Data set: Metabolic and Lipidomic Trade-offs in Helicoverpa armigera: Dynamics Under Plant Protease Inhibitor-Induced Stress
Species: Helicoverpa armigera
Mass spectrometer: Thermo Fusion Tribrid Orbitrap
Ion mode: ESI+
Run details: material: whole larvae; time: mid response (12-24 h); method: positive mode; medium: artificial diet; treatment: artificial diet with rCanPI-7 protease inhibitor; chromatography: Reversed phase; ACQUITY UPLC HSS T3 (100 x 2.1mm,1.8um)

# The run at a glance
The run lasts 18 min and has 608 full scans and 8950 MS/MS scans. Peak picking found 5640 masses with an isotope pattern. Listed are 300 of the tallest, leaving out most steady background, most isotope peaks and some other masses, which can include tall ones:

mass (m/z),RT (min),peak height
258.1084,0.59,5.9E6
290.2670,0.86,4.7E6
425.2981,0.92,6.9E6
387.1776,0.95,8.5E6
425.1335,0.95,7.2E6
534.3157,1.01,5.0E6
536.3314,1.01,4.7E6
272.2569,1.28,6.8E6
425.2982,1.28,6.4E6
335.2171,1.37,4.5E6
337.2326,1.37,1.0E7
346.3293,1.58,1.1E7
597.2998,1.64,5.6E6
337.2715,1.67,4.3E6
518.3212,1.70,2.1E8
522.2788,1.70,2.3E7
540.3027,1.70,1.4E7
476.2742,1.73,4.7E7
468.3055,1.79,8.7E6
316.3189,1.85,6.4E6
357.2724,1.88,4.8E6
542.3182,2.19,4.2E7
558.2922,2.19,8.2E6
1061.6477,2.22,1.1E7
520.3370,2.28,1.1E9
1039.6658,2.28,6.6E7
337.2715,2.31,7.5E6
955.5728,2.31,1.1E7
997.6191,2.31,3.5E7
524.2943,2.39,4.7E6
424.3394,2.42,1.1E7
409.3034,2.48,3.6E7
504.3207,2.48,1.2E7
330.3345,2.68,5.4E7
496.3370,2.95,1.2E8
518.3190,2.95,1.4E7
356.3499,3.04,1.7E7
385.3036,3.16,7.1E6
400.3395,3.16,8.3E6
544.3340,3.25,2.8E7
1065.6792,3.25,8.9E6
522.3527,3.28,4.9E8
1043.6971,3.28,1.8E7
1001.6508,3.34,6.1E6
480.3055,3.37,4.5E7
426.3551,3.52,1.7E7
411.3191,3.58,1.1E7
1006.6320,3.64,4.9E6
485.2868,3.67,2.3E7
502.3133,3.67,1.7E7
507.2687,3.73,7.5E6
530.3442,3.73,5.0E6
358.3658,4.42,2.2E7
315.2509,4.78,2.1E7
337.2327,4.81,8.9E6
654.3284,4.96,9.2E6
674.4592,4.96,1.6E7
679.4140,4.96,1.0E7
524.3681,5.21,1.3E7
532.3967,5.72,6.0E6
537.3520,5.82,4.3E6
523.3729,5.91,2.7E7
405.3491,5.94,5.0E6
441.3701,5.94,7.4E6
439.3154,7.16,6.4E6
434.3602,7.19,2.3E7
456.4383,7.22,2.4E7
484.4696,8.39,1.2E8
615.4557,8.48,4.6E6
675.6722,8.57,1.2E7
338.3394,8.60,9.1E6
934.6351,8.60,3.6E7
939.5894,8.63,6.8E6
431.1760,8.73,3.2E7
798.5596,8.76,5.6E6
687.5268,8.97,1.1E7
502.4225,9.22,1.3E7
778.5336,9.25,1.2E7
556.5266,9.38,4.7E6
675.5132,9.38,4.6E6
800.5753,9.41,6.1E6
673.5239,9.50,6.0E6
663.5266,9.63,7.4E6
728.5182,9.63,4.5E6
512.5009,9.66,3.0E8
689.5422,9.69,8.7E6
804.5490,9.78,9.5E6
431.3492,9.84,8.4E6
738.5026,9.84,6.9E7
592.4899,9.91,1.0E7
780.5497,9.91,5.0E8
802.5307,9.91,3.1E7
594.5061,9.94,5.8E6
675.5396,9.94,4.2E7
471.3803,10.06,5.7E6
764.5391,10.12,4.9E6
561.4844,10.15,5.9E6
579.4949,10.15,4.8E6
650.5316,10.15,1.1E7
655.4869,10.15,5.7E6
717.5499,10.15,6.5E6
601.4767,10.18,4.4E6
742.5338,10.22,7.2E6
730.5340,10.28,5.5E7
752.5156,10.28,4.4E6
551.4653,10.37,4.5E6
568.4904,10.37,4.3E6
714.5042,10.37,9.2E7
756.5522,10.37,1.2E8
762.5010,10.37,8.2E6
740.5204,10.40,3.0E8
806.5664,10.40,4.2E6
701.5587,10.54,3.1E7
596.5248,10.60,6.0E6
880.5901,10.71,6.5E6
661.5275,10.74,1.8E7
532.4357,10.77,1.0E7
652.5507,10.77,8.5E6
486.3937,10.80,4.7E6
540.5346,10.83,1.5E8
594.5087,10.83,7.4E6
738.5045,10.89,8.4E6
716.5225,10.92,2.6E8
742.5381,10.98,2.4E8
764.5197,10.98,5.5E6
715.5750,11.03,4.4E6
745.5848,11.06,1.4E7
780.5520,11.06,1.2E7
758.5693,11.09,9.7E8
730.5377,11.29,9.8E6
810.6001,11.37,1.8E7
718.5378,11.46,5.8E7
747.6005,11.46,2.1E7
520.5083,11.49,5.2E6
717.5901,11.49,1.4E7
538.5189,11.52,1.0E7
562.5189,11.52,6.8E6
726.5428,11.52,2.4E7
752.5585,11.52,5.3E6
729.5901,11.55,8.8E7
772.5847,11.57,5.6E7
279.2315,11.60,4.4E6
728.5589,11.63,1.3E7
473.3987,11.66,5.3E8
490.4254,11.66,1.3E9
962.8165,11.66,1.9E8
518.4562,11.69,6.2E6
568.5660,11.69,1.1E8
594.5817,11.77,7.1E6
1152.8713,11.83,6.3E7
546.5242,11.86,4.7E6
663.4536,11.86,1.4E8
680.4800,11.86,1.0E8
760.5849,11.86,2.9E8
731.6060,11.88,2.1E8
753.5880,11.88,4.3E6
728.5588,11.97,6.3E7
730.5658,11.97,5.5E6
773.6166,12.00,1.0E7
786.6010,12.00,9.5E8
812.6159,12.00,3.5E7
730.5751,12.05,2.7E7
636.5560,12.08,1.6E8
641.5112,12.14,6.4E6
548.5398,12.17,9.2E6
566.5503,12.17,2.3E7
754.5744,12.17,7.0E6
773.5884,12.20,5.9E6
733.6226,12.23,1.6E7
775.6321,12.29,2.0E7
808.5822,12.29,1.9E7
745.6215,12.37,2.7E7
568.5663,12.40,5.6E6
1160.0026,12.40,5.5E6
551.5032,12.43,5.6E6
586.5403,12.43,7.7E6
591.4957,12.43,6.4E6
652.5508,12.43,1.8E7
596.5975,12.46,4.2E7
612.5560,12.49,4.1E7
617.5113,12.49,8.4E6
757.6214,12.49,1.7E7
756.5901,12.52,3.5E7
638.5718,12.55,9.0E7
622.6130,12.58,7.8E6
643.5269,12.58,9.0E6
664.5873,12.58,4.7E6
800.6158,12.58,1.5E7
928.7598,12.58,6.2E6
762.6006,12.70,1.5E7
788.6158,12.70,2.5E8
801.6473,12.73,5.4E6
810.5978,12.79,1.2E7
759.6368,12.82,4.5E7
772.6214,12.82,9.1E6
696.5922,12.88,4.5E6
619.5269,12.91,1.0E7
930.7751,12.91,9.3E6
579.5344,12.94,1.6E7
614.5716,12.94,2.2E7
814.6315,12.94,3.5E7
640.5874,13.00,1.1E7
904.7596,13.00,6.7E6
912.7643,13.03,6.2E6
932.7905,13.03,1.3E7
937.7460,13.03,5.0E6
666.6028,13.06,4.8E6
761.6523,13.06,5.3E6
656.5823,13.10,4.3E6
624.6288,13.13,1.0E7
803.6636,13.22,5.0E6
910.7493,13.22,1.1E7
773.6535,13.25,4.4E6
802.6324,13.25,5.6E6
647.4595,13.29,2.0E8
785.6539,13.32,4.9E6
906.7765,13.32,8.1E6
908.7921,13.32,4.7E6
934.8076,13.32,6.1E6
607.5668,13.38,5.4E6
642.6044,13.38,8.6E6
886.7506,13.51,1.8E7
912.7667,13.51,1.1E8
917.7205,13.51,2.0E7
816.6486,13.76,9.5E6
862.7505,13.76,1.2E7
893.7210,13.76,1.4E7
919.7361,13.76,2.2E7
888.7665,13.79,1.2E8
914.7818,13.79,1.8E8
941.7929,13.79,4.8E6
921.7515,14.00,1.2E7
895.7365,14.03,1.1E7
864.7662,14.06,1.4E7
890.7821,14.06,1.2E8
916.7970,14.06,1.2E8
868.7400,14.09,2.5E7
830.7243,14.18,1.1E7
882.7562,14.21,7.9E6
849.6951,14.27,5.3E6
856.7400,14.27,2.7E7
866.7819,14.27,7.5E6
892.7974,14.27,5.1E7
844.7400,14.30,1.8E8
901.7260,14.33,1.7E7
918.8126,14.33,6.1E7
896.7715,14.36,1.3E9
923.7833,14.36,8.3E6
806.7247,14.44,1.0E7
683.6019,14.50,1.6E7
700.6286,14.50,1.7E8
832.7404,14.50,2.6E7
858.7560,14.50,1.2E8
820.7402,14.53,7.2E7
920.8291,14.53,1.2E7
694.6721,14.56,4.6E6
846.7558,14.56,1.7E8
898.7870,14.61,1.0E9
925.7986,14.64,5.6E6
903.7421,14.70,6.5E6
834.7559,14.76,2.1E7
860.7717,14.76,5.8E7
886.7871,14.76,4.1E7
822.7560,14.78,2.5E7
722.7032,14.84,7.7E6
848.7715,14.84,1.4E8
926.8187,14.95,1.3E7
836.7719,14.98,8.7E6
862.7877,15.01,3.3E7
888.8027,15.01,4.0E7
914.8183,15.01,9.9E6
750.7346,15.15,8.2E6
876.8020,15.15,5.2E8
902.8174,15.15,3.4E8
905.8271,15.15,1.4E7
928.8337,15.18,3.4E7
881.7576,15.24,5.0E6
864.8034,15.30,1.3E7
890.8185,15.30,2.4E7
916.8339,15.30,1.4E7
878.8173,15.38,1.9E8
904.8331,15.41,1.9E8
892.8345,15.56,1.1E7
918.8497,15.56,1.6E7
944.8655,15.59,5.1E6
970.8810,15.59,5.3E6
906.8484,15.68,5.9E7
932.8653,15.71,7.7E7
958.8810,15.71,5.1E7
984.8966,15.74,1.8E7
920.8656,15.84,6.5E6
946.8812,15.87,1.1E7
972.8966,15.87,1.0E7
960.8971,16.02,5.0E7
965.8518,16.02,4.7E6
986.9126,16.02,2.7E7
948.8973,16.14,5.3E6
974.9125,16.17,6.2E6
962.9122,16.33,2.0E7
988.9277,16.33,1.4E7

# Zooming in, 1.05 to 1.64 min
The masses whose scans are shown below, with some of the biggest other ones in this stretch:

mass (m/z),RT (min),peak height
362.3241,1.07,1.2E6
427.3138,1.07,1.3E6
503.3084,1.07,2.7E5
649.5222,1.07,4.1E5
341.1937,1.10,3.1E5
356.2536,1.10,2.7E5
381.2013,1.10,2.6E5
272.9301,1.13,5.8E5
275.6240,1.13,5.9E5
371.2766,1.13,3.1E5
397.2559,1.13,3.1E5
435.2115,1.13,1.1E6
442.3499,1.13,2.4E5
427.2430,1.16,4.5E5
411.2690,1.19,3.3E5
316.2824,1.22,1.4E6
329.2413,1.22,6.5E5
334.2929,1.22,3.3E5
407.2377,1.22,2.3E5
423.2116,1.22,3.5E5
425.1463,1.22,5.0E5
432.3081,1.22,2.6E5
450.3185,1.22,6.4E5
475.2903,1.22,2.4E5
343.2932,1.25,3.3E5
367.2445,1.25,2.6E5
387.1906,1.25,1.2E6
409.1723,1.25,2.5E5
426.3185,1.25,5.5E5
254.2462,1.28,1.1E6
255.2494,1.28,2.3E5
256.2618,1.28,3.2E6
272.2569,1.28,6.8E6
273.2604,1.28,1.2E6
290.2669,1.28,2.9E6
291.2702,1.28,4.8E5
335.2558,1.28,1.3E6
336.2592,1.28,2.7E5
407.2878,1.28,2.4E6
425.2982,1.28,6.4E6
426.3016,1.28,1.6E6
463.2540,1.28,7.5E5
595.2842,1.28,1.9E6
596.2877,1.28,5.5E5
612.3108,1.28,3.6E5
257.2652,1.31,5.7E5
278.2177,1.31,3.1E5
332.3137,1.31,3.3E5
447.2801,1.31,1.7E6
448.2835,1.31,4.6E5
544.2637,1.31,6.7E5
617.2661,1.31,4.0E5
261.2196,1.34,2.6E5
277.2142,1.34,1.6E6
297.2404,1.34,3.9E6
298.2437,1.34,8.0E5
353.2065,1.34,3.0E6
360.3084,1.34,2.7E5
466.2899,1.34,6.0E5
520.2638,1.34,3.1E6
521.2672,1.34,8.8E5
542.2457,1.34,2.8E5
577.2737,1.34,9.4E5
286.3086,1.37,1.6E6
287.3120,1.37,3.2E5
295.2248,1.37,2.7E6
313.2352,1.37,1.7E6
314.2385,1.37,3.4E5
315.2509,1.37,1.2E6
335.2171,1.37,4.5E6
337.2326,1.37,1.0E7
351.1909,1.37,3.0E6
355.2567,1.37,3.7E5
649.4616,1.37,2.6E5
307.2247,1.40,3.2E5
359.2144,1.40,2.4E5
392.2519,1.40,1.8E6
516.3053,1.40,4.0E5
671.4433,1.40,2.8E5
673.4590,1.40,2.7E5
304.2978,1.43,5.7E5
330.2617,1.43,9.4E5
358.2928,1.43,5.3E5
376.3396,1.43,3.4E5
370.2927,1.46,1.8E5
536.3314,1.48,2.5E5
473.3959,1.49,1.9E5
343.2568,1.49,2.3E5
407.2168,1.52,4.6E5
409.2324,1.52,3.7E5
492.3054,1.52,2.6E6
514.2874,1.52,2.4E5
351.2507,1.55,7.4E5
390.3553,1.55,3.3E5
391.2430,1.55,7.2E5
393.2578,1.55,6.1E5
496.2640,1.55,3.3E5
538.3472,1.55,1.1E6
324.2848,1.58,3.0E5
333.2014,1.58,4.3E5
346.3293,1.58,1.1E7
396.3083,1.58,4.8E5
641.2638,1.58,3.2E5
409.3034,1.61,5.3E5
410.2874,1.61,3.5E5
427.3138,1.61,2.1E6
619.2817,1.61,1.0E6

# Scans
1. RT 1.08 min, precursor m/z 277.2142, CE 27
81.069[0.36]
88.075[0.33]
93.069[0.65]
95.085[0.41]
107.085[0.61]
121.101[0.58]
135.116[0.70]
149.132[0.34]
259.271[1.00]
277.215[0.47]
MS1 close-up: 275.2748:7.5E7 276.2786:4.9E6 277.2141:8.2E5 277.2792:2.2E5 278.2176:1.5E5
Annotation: Best ion formula, uncertain: C18H29O2+.
Peak formulas, by exact mass:
  m/z 81.069 C6H9+
  m/z 93.069 C7H9+
  m/z 95.085 C7H11+
  m/z 107.085 C8H11+
  m/z 121.101 C9H13+
  m/z 135.116 C10H15+
  m/z 149.132 C11H17+
  m/z 277.215 C18H29O2+ (precursor)

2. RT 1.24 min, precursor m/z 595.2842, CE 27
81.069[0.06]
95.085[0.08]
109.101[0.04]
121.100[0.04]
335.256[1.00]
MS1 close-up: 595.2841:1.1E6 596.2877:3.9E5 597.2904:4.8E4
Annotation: A weak lead: LPI 18:3, C27H47O12P, [M+H]+. A better scan would help confirm this.
Peak formulas, by exact mass:
  m/z 81.069 C6H9+
  m/z 95.085 C7H11+
  m/z 109.101 C8H13+
  m/z 121.100 C9H13+
  m/z 335.256 C21H35O3+

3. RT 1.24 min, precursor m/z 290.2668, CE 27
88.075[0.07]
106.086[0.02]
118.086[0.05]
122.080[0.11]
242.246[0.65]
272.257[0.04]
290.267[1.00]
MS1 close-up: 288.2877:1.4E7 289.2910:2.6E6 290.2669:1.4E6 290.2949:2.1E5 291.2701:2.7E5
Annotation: C16H36NO3+; most likely C16H35NO3 as [M+H]+. No structure assigned. Class: Organonitrogen compounds.
Peak formulas, by exact mass:
  m/z 88.075 C4H10NO+
  m/z 118.086 C5H12NO2+
  m/z 122.080 C4H12NO3+
  m/z 242.246 C15H32NO+ loss of CH4O2
  m/z 272.257 C16H34NO2+ loss of H2O
  m/z 290.267 C16H36NO3+ (precursor)
Structure candidates for C16H35NO3 [M+H]+, most likely first:
  0.46 N,N-bis(2-hydroxyethyl)dodecan-1-amine oxide, CCCCCCCCCCCC[N+]([O-])(CCO)CCO
  0.54 none of these

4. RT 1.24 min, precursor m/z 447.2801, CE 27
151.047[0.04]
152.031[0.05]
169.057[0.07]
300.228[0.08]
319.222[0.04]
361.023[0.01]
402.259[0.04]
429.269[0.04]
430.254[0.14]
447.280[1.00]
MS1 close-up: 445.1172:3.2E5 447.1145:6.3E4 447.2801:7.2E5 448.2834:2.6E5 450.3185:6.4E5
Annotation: Best ion formula, uncertain: C23H40N2NaO5+. This ion alone may not settle the call.
Peak formulas, by exact mass:
  m/z 151.047 C5H8N2NaO2+
  m/z 152.031 C5H7NNaO3+
  m/z 169.057 C5H10N2NaO3+
  m/z 402.259 C22H37NNaO4+ loss of CH3NO
  m/z 429.269 C23H38N2NaO4+ loss of H2O
  m/z 430.254 C23H37NNaO5+ loss of NH3
  m/z 447.280 C23H40N2NaO5+ (precursor)

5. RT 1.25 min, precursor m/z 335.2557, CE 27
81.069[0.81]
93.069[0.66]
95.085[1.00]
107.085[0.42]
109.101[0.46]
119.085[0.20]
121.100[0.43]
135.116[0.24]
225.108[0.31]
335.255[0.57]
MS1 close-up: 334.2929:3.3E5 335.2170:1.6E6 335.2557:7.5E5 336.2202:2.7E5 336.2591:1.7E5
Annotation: Elutes with scan 2, which has this ion among its fragments, so it may be a piece broken off in the ion source. Without that clue: A weak lead: MG 18:3, C21H36O4, [M+H-H2O]+. The spectrum may be mixed.
Peak formulas, by exact mass:
  m/z 81.069 C6H9+
  m/z 93.069 C7H9+
  m/z 95.085 C7H11+
  m/z 107.085 C8H11+
  m/z 109.101 C8H13+
  m/z 119.085 C9H11+
  m/z 121.100 C9H13+
  m/z 135.116 C10H15+
  m/z 335.255 C21H35O3+ (precursor)

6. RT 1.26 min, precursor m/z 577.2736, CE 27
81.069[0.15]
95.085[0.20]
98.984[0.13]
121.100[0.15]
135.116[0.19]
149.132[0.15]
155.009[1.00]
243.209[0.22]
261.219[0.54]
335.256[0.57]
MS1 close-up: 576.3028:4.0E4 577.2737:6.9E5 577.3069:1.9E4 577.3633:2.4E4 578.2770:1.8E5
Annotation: Comes out with scan 2, and together they fit one molecule, C27H47O12P, as [M+H]+ there and [M+H-H2O]+ here. That would make the ion C27H46O11P+.
Peak formulas, by exact mass:
  m/z 81.069 C6H9+
  m/z 95.085 C7H11+
  m/z 98.984 H4O4P+
  m/z 121.100 C9H13+
  m/z 135.116 C10H15+
  m/z 149.132 C11H17+
  m/z 155.009 C3H8O5P+
  m/z 243.209 C18H27+
  m/z 261.219 C18H29O+
  m/z 335.256 C21H35O3+

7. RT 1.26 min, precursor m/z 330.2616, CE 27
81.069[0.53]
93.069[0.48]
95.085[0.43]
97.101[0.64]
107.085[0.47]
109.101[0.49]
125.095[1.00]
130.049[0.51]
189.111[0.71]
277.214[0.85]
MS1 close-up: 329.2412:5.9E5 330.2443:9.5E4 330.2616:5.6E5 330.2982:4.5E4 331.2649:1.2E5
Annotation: Ion formula C18H36NO4+; adduct and structure open. A better scan would help confirm this.
Peak formulas, by exact mass:
  m/z 81.069 C6H9+
  m/z 93.069 C7H9+
  m/z 95.085 C7H11+
  m/z 97.101 C7H13+
  m/z 107.085 C8H11+
  m/z 109.101 C8H13+
  m/z 125.095 C8H13O+
  m/z 189.111 C9H17O4+
  m/z 277.214 C18H29O2+ loss of 2 H2O + NH3

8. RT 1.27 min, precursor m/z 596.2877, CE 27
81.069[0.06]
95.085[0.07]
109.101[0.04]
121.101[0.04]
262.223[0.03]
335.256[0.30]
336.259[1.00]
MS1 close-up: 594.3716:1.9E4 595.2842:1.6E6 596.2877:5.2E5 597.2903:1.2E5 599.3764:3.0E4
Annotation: A weak lead: LPI 18:3, C27H47O12P, [M+H]+. What was isolated is the M+1 isotope of that ion.

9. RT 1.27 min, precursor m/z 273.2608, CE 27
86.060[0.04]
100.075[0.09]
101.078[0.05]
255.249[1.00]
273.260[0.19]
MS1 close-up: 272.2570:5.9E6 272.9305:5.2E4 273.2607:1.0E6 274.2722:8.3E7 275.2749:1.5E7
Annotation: Ion formula C16H34NO2+; adduct and structure open. What was isolated is the M+1 isotope of that ion.

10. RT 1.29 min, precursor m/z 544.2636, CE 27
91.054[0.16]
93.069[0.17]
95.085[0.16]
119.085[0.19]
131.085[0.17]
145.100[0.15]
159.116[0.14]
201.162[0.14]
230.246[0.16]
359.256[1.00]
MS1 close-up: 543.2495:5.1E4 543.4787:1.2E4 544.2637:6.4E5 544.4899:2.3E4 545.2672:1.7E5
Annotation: Best ion formula, uncertain: C24H44NNaO9P+. This ion alone may not settle the call.
Peak formulas, by exact mass:
  m/z 91.054 C7H7+
  m/z 93.069 C7H9+
  m/z 95.085 C7H11+
  m/z 119.085 C9H11+
  m/z 131.085 C10H11+
  m/z 145.100 C11H13+
  m/z 159.116 C12H15+
  m/z 230.246 C14H32NO+

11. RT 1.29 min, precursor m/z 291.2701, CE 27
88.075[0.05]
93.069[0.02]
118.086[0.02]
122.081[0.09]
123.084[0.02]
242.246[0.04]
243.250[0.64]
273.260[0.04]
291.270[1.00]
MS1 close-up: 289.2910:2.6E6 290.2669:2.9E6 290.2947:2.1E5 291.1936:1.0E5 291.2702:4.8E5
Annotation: Best ion formula, uncertain: C16H36NO3+. What was isolated is the M+1 isotope of that ion.

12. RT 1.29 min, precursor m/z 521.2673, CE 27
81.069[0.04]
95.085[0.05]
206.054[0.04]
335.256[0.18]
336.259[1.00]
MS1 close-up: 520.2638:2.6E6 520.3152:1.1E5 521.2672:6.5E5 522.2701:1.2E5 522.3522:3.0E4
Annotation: Best ion formula, uncertain: C24H43NO9P+. What was isolated is the M+1 isotope of that ion.

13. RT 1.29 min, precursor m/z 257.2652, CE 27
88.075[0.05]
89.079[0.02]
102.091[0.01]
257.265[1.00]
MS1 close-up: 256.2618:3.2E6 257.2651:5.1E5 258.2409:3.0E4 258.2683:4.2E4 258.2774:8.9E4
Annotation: C16H34NO+; most likely C16H33NO as [M+H]+. No structure assigned. What was isolated is the M+1 isotope of that ion.

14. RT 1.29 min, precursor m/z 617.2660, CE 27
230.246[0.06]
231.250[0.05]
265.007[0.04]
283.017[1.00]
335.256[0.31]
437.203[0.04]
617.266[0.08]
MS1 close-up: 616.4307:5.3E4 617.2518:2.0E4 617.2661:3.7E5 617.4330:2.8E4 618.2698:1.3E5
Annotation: Appears at about the same time as scan 2, and together they fit one molecule, C27H47O12P, as [M+H]+ there and [M+Na]+ here. A weak lead: LPI 18:3, C27H47O12P, [M+Na]+. This ion alone may not settle the call.

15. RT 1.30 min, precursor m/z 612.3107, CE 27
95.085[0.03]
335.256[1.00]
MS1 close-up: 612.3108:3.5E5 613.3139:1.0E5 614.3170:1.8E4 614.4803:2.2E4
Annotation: Elutes with scan 2, and the two masses fit one molecule, C27H47O12P, as [M+H]+ there and [M+NH4]+ here. That would make the ion C27H51NO12P+.
Peak formulas, by exact mass:
  m/z 335.256 C21H35O3+

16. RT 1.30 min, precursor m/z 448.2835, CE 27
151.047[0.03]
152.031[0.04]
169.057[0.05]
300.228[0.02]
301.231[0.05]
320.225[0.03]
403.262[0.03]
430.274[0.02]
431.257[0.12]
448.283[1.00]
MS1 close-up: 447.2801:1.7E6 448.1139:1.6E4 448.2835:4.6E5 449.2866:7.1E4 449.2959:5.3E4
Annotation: Best ion formula, uncertain: C22H43NO6P+. This ion alone may not settle the call.
Peak formulas, by exact mass:
  m/z 403.262 C21H40O5P+ loss of CH3NO
  m/z 430.274 C22H41NO5P+ loss of H2O
  m/z 431.257 C22H40O6P+ loss of NH3
  m/z 448.283 C22H43NO6P+ (precursor)

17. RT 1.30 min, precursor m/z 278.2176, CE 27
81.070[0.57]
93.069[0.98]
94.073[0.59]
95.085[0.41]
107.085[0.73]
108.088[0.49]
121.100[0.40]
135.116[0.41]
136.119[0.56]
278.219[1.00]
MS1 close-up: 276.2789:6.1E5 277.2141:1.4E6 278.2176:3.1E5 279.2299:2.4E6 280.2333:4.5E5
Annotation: Ion formula C18H29O2+; adduct and structure open. What was isolated is the M+1 isotope of that ion.

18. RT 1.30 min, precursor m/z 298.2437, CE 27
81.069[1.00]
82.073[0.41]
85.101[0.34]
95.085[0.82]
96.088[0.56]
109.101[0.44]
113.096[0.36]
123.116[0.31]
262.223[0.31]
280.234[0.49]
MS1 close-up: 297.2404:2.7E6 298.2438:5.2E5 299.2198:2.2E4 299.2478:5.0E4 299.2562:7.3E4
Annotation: Best ion formula, uncertain: C18H33O3+. What was isolated is the M+1 isotope of that ion.

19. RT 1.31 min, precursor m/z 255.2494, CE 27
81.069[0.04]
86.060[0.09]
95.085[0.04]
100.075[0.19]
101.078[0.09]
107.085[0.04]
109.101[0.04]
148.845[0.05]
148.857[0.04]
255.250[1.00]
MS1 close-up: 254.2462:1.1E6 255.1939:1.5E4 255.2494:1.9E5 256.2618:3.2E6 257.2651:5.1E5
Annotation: Best ion formula, uncertain: C16H32NO+. What was isolated is the M+1 isotope of that ion.

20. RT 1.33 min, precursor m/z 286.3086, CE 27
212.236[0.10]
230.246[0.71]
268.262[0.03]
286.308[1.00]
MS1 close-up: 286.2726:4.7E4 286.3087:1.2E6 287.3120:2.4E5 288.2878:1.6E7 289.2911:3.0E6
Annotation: Best ion formula, uncertain: C18H40NO+.
Peak formulas, by exact mass:
  m/z 212.236 C14H30N+ loss of C4H10O
  m/z 230.246 C14H32NO+ loss of C4H8
  m/z 286.308 C18H40NO+ (precursor)

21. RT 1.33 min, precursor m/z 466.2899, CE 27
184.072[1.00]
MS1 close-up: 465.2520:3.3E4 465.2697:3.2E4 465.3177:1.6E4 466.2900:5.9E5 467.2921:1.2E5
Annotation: C22H45NO7P+; most likely C22H44NO7P as [M+H]+. No structure assigned.
Peak formulas, by exact mass:
  m/z 184.072 C5H15NO4P+

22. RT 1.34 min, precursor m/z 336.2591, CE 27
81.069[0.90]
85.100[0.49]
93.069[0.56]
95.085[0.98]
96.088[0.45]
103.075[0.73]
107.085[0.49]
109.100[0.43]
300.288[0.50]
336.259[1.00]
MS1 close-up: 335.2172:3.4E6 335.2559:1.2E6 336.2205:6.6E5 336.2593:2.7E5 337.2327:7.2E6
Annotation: A weak lead: MG 18:3, C21H36O4, [M+H-H2O]+. What was isolated is the M+1 isotope of that ion. The spectrum may be mixed.

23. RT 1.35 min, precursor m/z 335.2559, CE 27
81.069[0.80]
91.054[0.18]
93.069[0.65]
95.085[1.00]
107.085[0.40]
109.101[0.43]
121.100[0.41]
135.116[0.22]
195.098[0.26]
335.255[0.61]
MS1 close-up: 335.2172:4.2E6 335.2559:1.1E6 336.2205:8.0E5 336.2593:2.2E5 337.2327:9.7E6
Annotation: Elutes with scan 2, whose fragments include this mass, so it may be a piece broken off in the ion source. Without that clue: A weak lead: MG 18:3, C21H36O4, [M+H-H2O]+. The spectrum may be mixed.
Peak formulas, by exact mass:
  m/z 81.069 C6H9+
  m/z 91.054 C7H7+
  m/z 93.069 C7H9+
  m/z 95.085 C7H11+
  m/z 107.085 C8H11+
  m/z 109.101 C8H13+
  m/z 121.100 C9H13+
  m/z 135.116 C10H15+
  m/z 335.255 C21H35O3+ (precursor)

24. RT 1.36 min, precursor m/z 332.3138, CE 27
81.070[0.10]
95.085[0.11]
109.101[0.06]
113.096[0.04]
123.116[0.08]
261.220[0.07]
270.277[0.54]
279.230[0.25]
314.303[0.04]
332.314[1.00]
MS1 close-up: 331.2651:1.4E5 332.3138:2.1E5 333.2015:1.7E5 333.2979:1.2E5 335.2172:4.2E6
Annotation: Ion formula C19H42NO3+; adduct and structure open. A better scan would help confirm this.
Peak formulas, by exact mass:
  m/z 81.070 C6H9+
  m/z 95.085 C7H11+
  m/z 109.101 C8H13+
  m/z 113.096 C7H13O+
  m/z 123.116 C9H15+
  m/z 270.277 C17H36NO+ loss of C2H6O2
  m/z 314.303 C19H40NO2+ loss of H2O
  m/z 332.314 C19H42NO3+ (precursor)

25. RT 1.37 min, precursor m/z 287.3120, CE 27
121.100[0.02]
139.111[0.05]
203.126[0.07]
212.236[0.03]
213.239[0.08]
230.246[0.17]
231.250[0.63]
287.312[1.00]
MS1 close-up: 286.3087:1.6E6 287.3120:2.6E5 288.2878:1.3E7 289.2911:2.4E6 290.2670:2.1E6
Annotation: Best ion formula, uncertain: C18H40NO+. What was isolated is the M+1 isotope of that ion.

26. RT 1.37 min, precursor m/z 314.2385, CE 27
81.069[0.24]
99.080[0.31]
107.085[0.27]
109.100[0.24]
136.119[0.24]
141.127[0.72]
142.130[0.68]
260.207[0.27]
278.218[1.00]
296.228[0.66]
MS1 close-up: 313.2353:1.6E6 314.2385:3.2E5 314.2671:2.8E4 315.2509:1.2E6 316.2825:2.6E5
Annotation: Best ion formula, uncertain: C18H33O4+. What was isolated is the M+1 isotope of that ion.

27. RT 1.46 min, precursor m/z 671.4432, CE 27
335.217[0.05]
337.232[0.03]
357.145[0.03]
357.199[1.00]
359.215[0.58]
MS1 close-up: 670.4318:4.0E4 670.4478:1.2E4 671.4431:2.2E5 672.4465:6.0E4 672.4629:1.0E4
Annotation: Best ion formula, uncertain: C32H64NO13+. What was isolated is the M+1 isotope of that ion.

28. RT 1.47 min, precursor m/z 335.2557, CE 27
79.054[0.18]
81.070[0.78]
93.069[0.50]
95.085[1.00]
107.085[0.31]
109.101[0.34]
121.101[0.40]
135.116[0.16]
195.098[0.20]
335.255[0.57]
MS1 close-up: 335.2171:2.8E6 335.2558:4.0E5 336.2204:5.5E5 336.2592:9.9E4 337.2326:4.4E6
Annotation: This mass peaks at the same time as that of scan 2, whose fragments include this mass, so it may be a piece broken off in the ion source. Without that clue: A weak lead: MG 18:3, C21H36O4, [M+H-H2O]+. The spectrum may be mixed.
Peak formulas, by exact mass:
  m/z 79.054 C6H7+
  m/z 81.070 C6H9+
  m/z 93.069 C7H9+
  m/z 95.085 C7H11+
  m/z 107.085 C8H11+
  m/z 109.101 C8H13+
  m/z 121.101 C9H13+
  m/z 135.116 C10H15+
  m/z 335.255 C21H35O3+ (precursor)

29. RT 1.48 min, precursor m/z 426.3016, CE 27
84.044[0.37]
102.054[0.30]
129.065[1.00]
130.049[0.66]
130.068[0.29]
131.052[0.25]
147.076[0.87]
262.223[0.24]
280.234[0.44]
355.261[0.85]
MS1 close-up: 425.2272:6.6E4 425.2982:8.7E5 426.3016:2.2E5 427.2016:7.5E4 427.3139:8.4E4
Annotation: Best ion formula, uncertain: C23H41N2O5+. What was isolated is the M+1 isotope of that ion.

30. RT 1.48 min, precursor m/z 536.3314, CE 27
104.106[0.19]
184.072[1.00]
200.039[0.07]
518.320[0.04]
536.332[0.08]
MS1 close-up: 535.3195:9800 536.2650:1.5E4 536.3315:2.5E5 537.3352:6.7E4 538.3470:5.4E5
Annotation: A weak lead: LPC 18:2;O, C26H50NO8P, [M+H]+.
Peak formulas, by exact mass:
  m/z 104.106 C5H14NO+
  m/z 184.072 C5H15NO4P+
  m/z 536.332 C26H51NO8P+ (precursor)

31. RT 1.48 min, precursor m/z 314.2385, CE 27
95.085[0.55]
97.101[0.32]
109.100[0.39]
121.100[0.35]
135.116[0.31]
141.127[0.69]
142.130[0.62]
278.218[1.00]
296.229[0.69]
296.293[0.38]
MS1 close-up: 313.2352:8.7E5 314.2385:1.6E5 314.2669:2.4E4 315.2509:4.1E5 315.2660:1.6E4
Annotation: Best ion formula, uncertain: C18H33O4+. What was isolated is the M+1 isotope of that ion.

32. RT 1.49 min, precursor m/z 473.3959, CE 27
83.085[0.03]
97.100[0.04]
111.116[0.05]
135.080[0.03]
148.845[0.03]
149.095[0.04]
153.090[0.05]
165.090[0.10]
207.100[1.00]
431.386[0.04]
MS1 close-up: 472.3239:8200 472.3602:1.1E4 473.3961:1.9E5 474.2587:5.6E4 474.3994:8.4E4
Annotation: Tentatively alpha-TOCHOPHERYL ACETATE, CC(=O)Oc1c(C)c(C)c2c(c1C)CCC(C)(CCCC(C)CCCC(C)CCCC(C)C)O2 or a related isomer (C31H52O3, [M+H]+). Class: Prenol lipids.
Peak formulas, by exact mass:
  m/z 97.100 C7H13+
  m/z 111.116 C8H15+
  m/z 149.095 C10H13O+
  m/z 153.090 C9H13O2+
  m/z 165.090 C10H13O2+
  m/z 207.100 C12H15O3+
  m/z 431.386 C29H51O2+ loss of C2H2O

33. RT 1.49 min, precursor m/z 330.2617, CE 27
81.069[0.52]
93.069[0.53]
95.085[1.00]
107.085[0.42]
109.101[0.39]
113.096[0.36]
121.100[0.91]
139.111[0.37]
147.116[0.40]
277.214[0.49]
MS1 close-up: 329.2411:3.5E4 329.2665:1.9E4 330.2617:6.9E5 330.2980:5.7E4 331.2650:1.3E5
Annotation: Best ion formula, uncertain: C18H36NO4+. This ion alone may not settle the call.
Peak formulas, by exact mass:
  m/z 81.069 C6H9+
  m/z 93.069 C7H9+
  m/z 95.085 C7H11+
  m/z 107.085 C8H11+
  m/z 109.101 C8H13+
  m/z 113.096 C7H13O+
  m/z 121.100 C9H13+
  m/z 139.111 C9H15O+
  m/z 147.116 C11H15+
  m/z 277.214 C18H29O2+ loss of 2 H2O + NH3

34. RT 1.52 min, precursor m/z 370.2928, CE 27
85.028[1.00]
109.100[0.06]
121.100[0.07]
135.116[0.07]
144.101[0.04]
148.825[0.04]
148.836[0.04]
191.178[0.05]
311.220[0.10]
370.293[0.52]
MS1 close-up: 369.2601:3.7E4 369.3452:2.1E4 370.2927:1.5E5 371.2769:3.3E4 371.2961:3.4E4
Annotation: C21H40NO4+; most likely C21H40NO4 as [M]+. No structure assigned.
Peak formulas, by exact mass:
  m/z 85.028 C4H5O2+
  m/z 109.100 C8H13+
  m/z 121.100 C9H13+
  m/z 135.116 C10H15+
  m/z 144.101 C7H14NO2+
  m/z 191.178 C14H23+
  m/z 311.220 C18H31O4+ loss of C3H9N
  m/z 370.293 C21H40NO4+ (precursor)

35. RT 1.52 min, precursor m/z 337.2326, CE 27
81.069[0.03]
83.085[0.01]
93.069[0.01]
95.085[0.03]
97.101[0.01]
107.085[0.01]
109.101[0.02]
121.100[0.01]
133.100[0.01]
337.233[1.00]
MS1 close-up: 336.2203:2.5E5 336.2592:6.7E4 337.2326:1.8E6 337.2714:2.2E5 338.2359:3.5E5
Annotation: Best ion formula, uncertain: C18H34NaO4+. This ion alone may not settle the call.
Peak formulas, by exact mass:
  m/z 81.069 C6H9+
  m/z 83.085 C6H11+
  m/z 93.069 C7H9+
  m/z 95.085 C7H11+
  m/z 97.101 C7H13+
  m/z 107.085 C8H11+
  m/z 109.101 C8H13+
  m/z 121.100 C9H13+
  m/z 133.100 C10H13+
  m/z 337.233 C18H34NaO4+ (precursor)

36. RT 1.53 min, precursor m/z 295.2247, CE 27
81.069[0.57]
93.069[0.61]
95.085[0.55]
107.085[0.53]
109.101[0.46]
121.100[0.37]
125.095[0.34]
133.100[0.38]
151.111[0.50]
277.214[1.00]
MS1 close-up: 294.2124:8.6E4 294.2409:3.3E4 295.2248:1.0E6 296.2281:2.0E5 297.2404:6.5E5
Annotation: Best ion formula, uncertain: C18H31O3+.
Peak formulas, by exact mass:
  m/z 81.069 C6H9+
  m/z 93.069 C7H9+
  m/z 95.085 C7H11+
  m/z 107.085 C8H11+
  m/z 109.101 C8H13+
  m/z 121.100 C9H13+
  m/z 125.095 C8H13O+
  m/z 133.100 C10H13+
  m/z 151.111 C10H15O+
  m/z 277.214 C18H29O2+ loss of H2O

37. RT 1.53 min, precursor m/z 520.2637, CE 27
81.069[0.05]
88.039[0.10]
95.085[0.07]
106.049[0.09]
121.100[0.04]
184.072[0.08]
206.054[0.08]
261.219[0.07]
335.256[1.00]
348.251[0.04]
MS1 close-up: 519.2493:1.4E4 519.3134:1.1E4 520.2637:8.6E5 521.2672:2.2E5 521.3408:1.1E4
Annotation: Probably LPS 18:3, C24H42NO9P, as [M+H]+. A better scan would help confirm this.
Peak formulas, by exact mass:
  m/z 81.069 C6H9+
  m/z 88.039 C3H6NO2+
  m/z 95.085 C7H11+
  m/z 106.049 C3H8NO3+
  m/z 184.072 C5H15NO4P+
  m/z 261.219 C18H29O+
  m/z 335.256 C21H35O3+
  m/z 348.251 C21H34NO3+

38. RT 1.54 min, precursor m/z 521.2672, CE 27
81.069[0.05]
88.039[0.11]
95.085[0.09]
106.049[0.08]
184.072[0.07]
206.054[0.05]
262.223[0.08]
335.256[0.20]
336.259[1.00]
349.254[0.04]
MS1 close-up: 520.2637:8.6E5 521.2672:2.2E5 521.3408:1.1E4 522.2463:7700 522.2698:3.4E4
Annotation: Best ion formula, uncertain: C26H43NaO7P+. This ion alone may not settle the call.
Peak formulas, by exact mass:
  m/z 81.069 C6H9+
  m/z 95.085 C7H11+

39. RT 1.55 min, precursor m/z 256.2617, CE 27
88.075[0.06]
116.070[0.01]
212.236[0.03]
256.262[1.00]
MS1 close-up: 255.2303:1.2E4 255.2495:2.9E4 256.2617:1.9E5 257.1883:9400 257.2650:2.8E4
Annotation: Best ion formula, uncertain: C16H34NO+. A better scan would help confirm this.
Peak formulas, by exact mass:
  m/z 88.075 C4H10NO+
  m/z 212.236 C14H30N+ loss of C2H4O
  m/z 256.262 C16H34NO+ (precursor)
Structure candidates for C16H33NO [M+H]+, most likely first:
  0.09 Palmitamide, CCCCCCCCCCCCCCCC(N)=O
  0.03 4-Dodecylmorpholine, CCCCCCCCCCCCN1CCOCC1
  0.88 none of these

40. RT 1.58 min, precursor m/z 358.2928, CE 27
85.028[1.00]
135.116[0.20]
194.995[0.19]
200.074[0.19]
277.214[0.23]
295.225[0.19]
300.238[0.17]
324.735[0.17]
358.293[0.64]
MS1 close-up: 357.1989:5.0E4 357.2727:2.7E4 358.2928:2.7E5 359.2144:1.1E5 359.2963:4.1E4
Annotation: Best ion formula, uncertain: C20H40NO4+. A better scan would help confirm this.
Peak formulas, by exact mass:
  m/z 85.028 C4H5O2+
  m/z 135.116 C10H15+
  m/z 277.214 C18H29O2+
  m/z 295.225 C18H31O3+
  m/z 358.293 C20H40NO4+ (precursor)

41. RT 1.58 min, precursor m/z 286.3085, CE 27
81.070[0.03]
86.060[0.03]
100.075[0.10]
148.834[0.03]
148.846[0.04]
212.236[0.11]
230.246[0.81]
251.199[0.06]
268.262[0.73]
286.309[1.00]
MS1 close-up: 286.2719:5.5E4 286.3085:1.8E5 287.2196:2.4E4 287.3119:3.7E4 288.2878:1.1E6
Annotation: Best ion formula, uncertain: C18H40NO+.
Peak formulas, by exact mass:
  m/z 212.236 C14H30N+ loss of C4H10O
  m/z 230.246 C14H32NO+ loss of C4H8
  m/z 286.309 C18H40NO+ (precursor)

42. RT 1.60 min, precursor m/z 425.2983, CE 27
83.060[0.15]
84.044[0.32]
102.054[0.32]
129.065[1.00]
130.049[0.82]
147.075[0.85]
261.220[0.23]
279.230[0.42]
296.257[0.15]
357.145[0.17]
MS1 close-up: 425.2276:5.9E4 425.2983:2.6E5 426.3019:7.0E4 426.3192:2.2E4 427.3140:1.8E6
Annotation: This mass peaks at the same time as that of scan 4, and together they fit one molecule, C23H40N2O5, as [M+Na]+ there and [M+H]+ here. The ion is then C23H41N2O5+.
Peak formulas, by exact mass:
  m/z 83.060 C4H7N2+
  m/z 84.044 C4H6NO+
  m/z 102.054 C4H8NO2+
  m/z 129.065 C5H9N2O2+
  m/z 130.049 C5H8NO3+
  m/z 147.075 C5H11N2O3+
  m/z 261.220 C18H29O+
  m/z 279.230 C18H31O2+
  m/z 296.257 C18H34NO2+

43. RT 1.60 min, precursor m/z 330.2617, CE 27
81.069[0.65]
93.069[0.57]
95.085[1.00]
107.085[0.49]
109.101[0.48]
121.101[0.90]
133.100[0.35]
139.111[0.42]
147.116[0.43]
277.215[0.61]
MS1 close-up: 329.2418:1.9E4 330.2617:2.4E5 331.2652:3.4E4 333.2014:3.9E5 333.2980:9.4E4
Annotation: Best ion formula, uncertain: C18H36NO4+. This ion alone may not settle the call.
Peak formulas, by exact mass:
  m/z 81.069 C6H9+
  m/z 93.069 C7H9+
  m/z 95.085 C7H11+
  m/z 107.085 C8H11+
  m/z 109.101 C8H13+
  m/z 121.101 C9H13+
  m/z 133.100 C10H13+
  m/z 139.111 C9H15O+
  m/z 147.116 C11H15+
  m/z 277.215 C18H29O2+ loss of 2 H2O + NH3

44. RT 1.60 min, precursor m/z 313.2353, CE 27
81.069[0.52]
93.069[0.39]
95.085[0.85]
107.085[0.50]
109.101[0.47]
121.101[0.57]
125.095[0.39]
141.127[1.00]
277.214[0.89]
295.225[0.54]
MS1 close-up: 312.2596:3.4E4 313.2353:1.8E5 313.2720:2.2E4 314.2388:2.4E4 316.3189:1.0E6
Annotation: This mass peaks at the same time as that of scan 7, and together they fit one molecule, C18H32O4, as [M+NH4]+ there and [M+H]+ here. So this ion is probably C18H33O4+.
Peak formulas, by exact mass:
  m/z 81.069 C6H9+
  m/z 93.069 C7H9+
  m/z 95.085 C7H11+
  m/z 107.085 C8H11+
  m/z 109.101 C8H13+
  m/z 121.101 C9H13+
  m/z 125.095 C8H13O+
  m/z 141.127 C9H17O+
  m/z 277.214 C18H29O2+ loss of 2 H2O
  m/z 295.225 C18H31O3+ loss of H2O

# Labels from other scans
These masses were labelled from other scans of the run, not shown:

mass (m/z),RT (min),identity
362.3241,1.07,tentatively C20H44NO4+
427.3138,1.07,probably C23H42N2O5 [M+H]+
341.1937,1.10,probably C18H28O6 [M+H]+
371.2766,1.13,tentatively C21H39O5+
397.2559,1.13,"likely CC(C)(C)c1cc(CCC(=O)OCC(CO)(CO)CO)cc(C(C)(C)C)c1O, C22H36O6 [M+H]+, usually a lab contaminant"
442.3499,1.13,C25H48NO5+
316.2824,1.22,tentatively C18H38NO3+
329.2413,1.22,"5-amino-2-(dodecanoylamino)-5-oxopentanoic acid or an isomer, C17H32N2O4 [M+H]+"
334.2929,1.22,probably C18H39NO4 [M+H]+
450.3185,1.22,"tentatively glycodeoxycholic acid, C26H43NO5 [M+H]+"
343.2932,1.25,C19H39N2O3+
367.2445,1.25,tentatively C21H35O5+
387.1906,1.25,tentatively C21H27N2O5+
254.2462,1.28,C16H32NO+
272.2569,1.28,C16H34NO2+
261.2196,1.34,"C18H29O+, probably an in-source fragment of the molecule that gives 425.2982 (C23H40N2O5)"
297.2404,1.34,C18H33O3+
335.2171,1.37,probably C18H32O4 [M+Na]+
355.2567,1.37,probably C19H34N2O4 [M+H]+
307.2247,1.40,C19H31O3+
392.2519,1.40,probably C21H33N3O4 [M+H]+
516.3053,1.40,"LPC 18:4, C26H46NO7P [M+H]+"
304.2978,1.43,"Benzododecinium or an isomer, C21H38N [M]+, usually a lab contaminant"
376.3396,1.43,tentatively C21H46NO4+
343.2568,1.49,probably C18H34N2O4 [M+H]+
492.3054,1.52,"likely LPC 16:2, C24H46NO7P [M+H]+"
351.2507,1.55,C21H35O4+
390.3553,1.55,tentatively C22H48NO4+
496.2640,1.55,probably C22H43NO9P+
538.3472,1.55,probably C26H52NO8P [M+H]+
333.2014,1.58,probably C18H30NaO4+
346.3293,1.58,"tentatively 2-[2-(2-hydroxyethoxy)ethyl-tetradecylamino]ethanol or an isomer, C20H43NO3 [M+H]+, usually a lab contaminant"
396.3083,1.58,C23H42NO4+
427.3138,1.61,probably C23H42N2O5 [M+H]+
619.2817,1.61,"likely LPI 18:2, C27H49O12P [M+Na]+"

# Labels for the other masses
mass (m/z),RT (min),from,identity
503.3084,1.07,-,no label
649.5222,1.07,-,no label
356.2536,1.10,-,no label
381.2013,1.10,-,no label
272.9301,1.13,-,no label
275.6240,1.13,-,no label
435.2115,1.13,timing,"probably [M+K]+ of the molecule that gives 397.2559 (C22H36O6), usually a lab contaminant"
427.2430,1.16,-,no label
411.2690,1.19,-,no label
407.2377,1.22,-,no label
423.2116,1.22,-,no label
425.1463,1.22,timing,probably [M+K]+ of the molecule that gives 387.1906 (tentatively C21H26N2O5)
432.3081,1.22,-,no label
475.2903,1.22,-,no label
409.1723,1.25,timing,probably [M+Na]+ of the molecule that gives 387.1906 (tentatively C21H26N2O5)
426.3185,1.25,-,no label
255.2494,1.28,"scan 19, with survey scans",probably an isotope peak of 254.2462
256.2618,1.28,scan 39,tentatively C16H34NO+
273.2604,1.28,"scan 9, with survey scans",probably an isotope peak of 272.2569
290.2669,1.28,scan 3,probably C16H35NO3 [M+H]+
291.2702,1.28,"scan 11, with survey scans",probably an isotope peak of 290.2669
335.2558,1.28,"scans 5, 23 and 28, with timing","tentatively MG 18:3, C21H36O4 [M+H-H2O]+ (the spectrum may be mixed), though it may just be an in-source fragment of the molecule that gives 520.2638 (likely LPS 18:3)"
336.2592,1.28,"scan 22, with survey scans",probably an isotope peak of 335.2558
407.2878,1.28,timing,probably [M+H-H2O]+ of the molecule that gives 425.2982 (C23H40N2O5)
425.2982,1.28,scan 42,probably C23H40N2O5 [M+H]+
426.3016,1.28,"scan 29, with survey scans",probably an isotope peak of 425.2982
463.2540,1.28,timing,probably [M+K]+ of the molecule that gives 425.2982 (C23H40N2O5)
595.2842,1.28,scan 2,"tentatively LPI 18:3, C27H47O12P [M+H]+"
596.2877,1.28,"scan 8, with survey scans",probably an isotope peak of 595.2842
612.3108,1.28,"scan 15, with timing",probably [M+NH4]+ of the molecule that gives 595.2842 (tentatively LPI 18:3)
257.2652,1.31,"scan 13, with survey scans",probably an isotope peak of 256.2618
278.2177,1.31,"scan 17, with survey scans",probably an isotope peak of 277.2142
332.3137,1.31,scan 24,probably C19H42NO3+
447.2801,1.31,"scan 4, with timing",probably [M+Na]+ of the molecule that gives 425.2982 (C23H40N2O5)
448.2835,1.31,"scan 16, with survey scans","probably an isotope peak of 447.2801, and not the ion that its scan alone suggests"
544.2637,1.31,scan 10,tentatively C24H44NNaO9P+
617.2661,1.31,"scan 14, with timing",probably [M+Na]+ of the molecule that gives 595.2842 (tentatively LPI 18:3)
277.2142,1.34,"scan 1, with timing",probably [M+H-2H2O]+ of the molecule that gives 335.2171 (C18H32O4)
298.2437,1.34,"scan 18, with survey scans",probably an isotope peak of 297.2404
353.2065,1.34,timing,probably [M+K]+ of the molecule that gives 337.2326 (tentatively C18H34O4)
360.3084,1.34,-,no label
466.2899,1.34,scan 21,probably C22H44NO7P [M+H]+
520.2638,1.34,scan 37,"likely LPS 18:3, C24H42NO9P [M+H]+"
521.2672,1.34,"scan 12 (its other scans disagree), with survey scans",probably an isotope peak of 520.2638
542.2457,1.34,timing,probably [M+Na]+ of the molecule that gives 520.2638 (likely LPS 18:3)
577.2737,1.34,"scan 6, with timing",probably [M+H-H2O]+ of the molecule that gives 595.2842 (tentatively LPI 18:3)
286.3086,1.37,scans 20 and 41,tentatively C18H40NO+
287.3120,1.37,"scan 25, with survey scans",probably an isotope peak of 286.3086
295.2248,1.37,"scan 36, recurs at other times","tentatively C18H31O3+ (perhaps background, or a peak's tail)"
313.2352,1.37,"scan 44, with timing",probably [M+H]+ of the molecule that gives 335.2171 (C18H32O4)
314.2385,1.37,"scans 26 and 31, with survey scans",probably an isotope peak of 313.2352
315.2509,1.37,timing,probably [M+H]+ of the molecule that gives 337.2326 (tentatively C18H34O4)
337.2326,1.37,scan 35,"tentatively C18H34NaO4+, which with 315.2509, 353.2065 and 359.2144 fits [M+Na]+ of C18H34O4"
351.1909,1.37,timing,probably [M+K]+ of the molecule that gives 335.2171 (C18H32O4)
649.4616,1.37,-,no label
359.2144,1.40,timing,probably [M+2Na-H]+ of the molecule that gives 337.2326 (tentatively C18H34O4)
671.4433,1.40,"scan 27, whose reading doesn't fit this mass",no label
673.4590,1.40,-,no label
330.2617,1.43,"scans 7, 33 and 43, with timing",probably [M+NH4]+ of the molecule that gives 335.2171 (C18H32O4)
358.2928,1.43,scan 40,tentatively C20H40NO4+
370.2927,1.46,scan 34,probably C21H40NO4 [M]+
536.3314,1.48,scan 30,"tentatively LPC 18:2;O, C26H50NO8P [M+H]+"
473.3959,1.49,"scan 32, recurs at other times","tentatively alpha-TOCHOPHERYL ACETATE or an isomer, C31H52O3 [M+H]+ (perhaps background, or a peak's tail)"
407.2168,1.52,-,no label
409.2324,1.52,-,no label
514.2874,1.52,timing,probably [M+Na]+ of the molecule that gives 492.3054 (likely LPC 16:2)
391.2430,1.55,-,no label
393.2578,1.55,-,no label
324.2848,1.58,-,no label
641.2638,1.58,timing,probably [M+2Na-H]+ of the molecule that gives 619.2817 (likely LPI 18:2)
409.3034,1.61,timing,probably [M+H-H2O]+ of the molecule that gives 427.3138 (C23H42N2O5)
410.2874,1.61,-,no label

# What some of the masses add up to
- At 1.13 min, 2 masses probably come from one molecule, likely CC(C)(C)c1cc(CCC(=O)OCC(CO)(CO)CO)cc(C(C)(C)C)c1O (C22H36O6), usually a lab contaminant: 397.2559 [M+H]+ and 435.2115 [M+K]+.
- At 1.25 min, 3 masses probably come from one molecule, C21H26N2O5: 387.1906 [M+H]+, 409.1723 [M+Na]+ and 425.1463 [M+K]+.
- At 1.28 min, 4 masses probably come from one molecule, tentatively LPI 18:3 (C27H47O12P): 595.2842 [M+H]+, 617.2661 [M+Na]+, 612.3108 [M+NH4]+ and 577.2737 [M+H-H2O]+.
- At 1.28 min, 5 masses probably come from one molecule, C23H40N2O5: 425.2982 [M+H]+, 447.2801 [M+Na]+, 463.2540 [M+K]+, 407.2878 [M+H-H2O]+ and 261.2196 fragment.
- At 1.34 min, 2 masses probably come from one molecule, likely LPS 18:3 (C24H42NO9P): 520.2638 [M+H]+ and 542.2457 [M+Na]+.
- At 1.37 min, 5 masses probably come from one molecule, C18H32O4: 335.2171 [M+Na]+, 313.2352 [M+H]+, 330.2617 [M+NH4]+, 351.1909 [M+K]+ and 277.2142 [M+H-2H2O]+.
- At 1.37 min, 4 masses probably come from one molecule, C18H34O4: 337.2326 [M+Na]+, 315.2509 [M+H]+, 353.2065 [M+K]+ and 359.2144 [M+2Na-H]+.
- At 1.52 min, 2 masses probably come from one molecule, likely LPC 16:2 (C24H46NO7P): 492.3054 [M+H]+ and 514.2874 [M+Na]+.
- At 1.61 min, 2 masses probably come from one molecule, likely LPI 18:2 (C27H49O12P): 619.2817 [M+Na]+ and 641.2638 [M+2Na-H]+.
- At 1.61 min, 2 masses probably come from one molecule, C23H42N2O5: 427.3138 [M+H]+ and 409.3034 [M+H-H2O]+.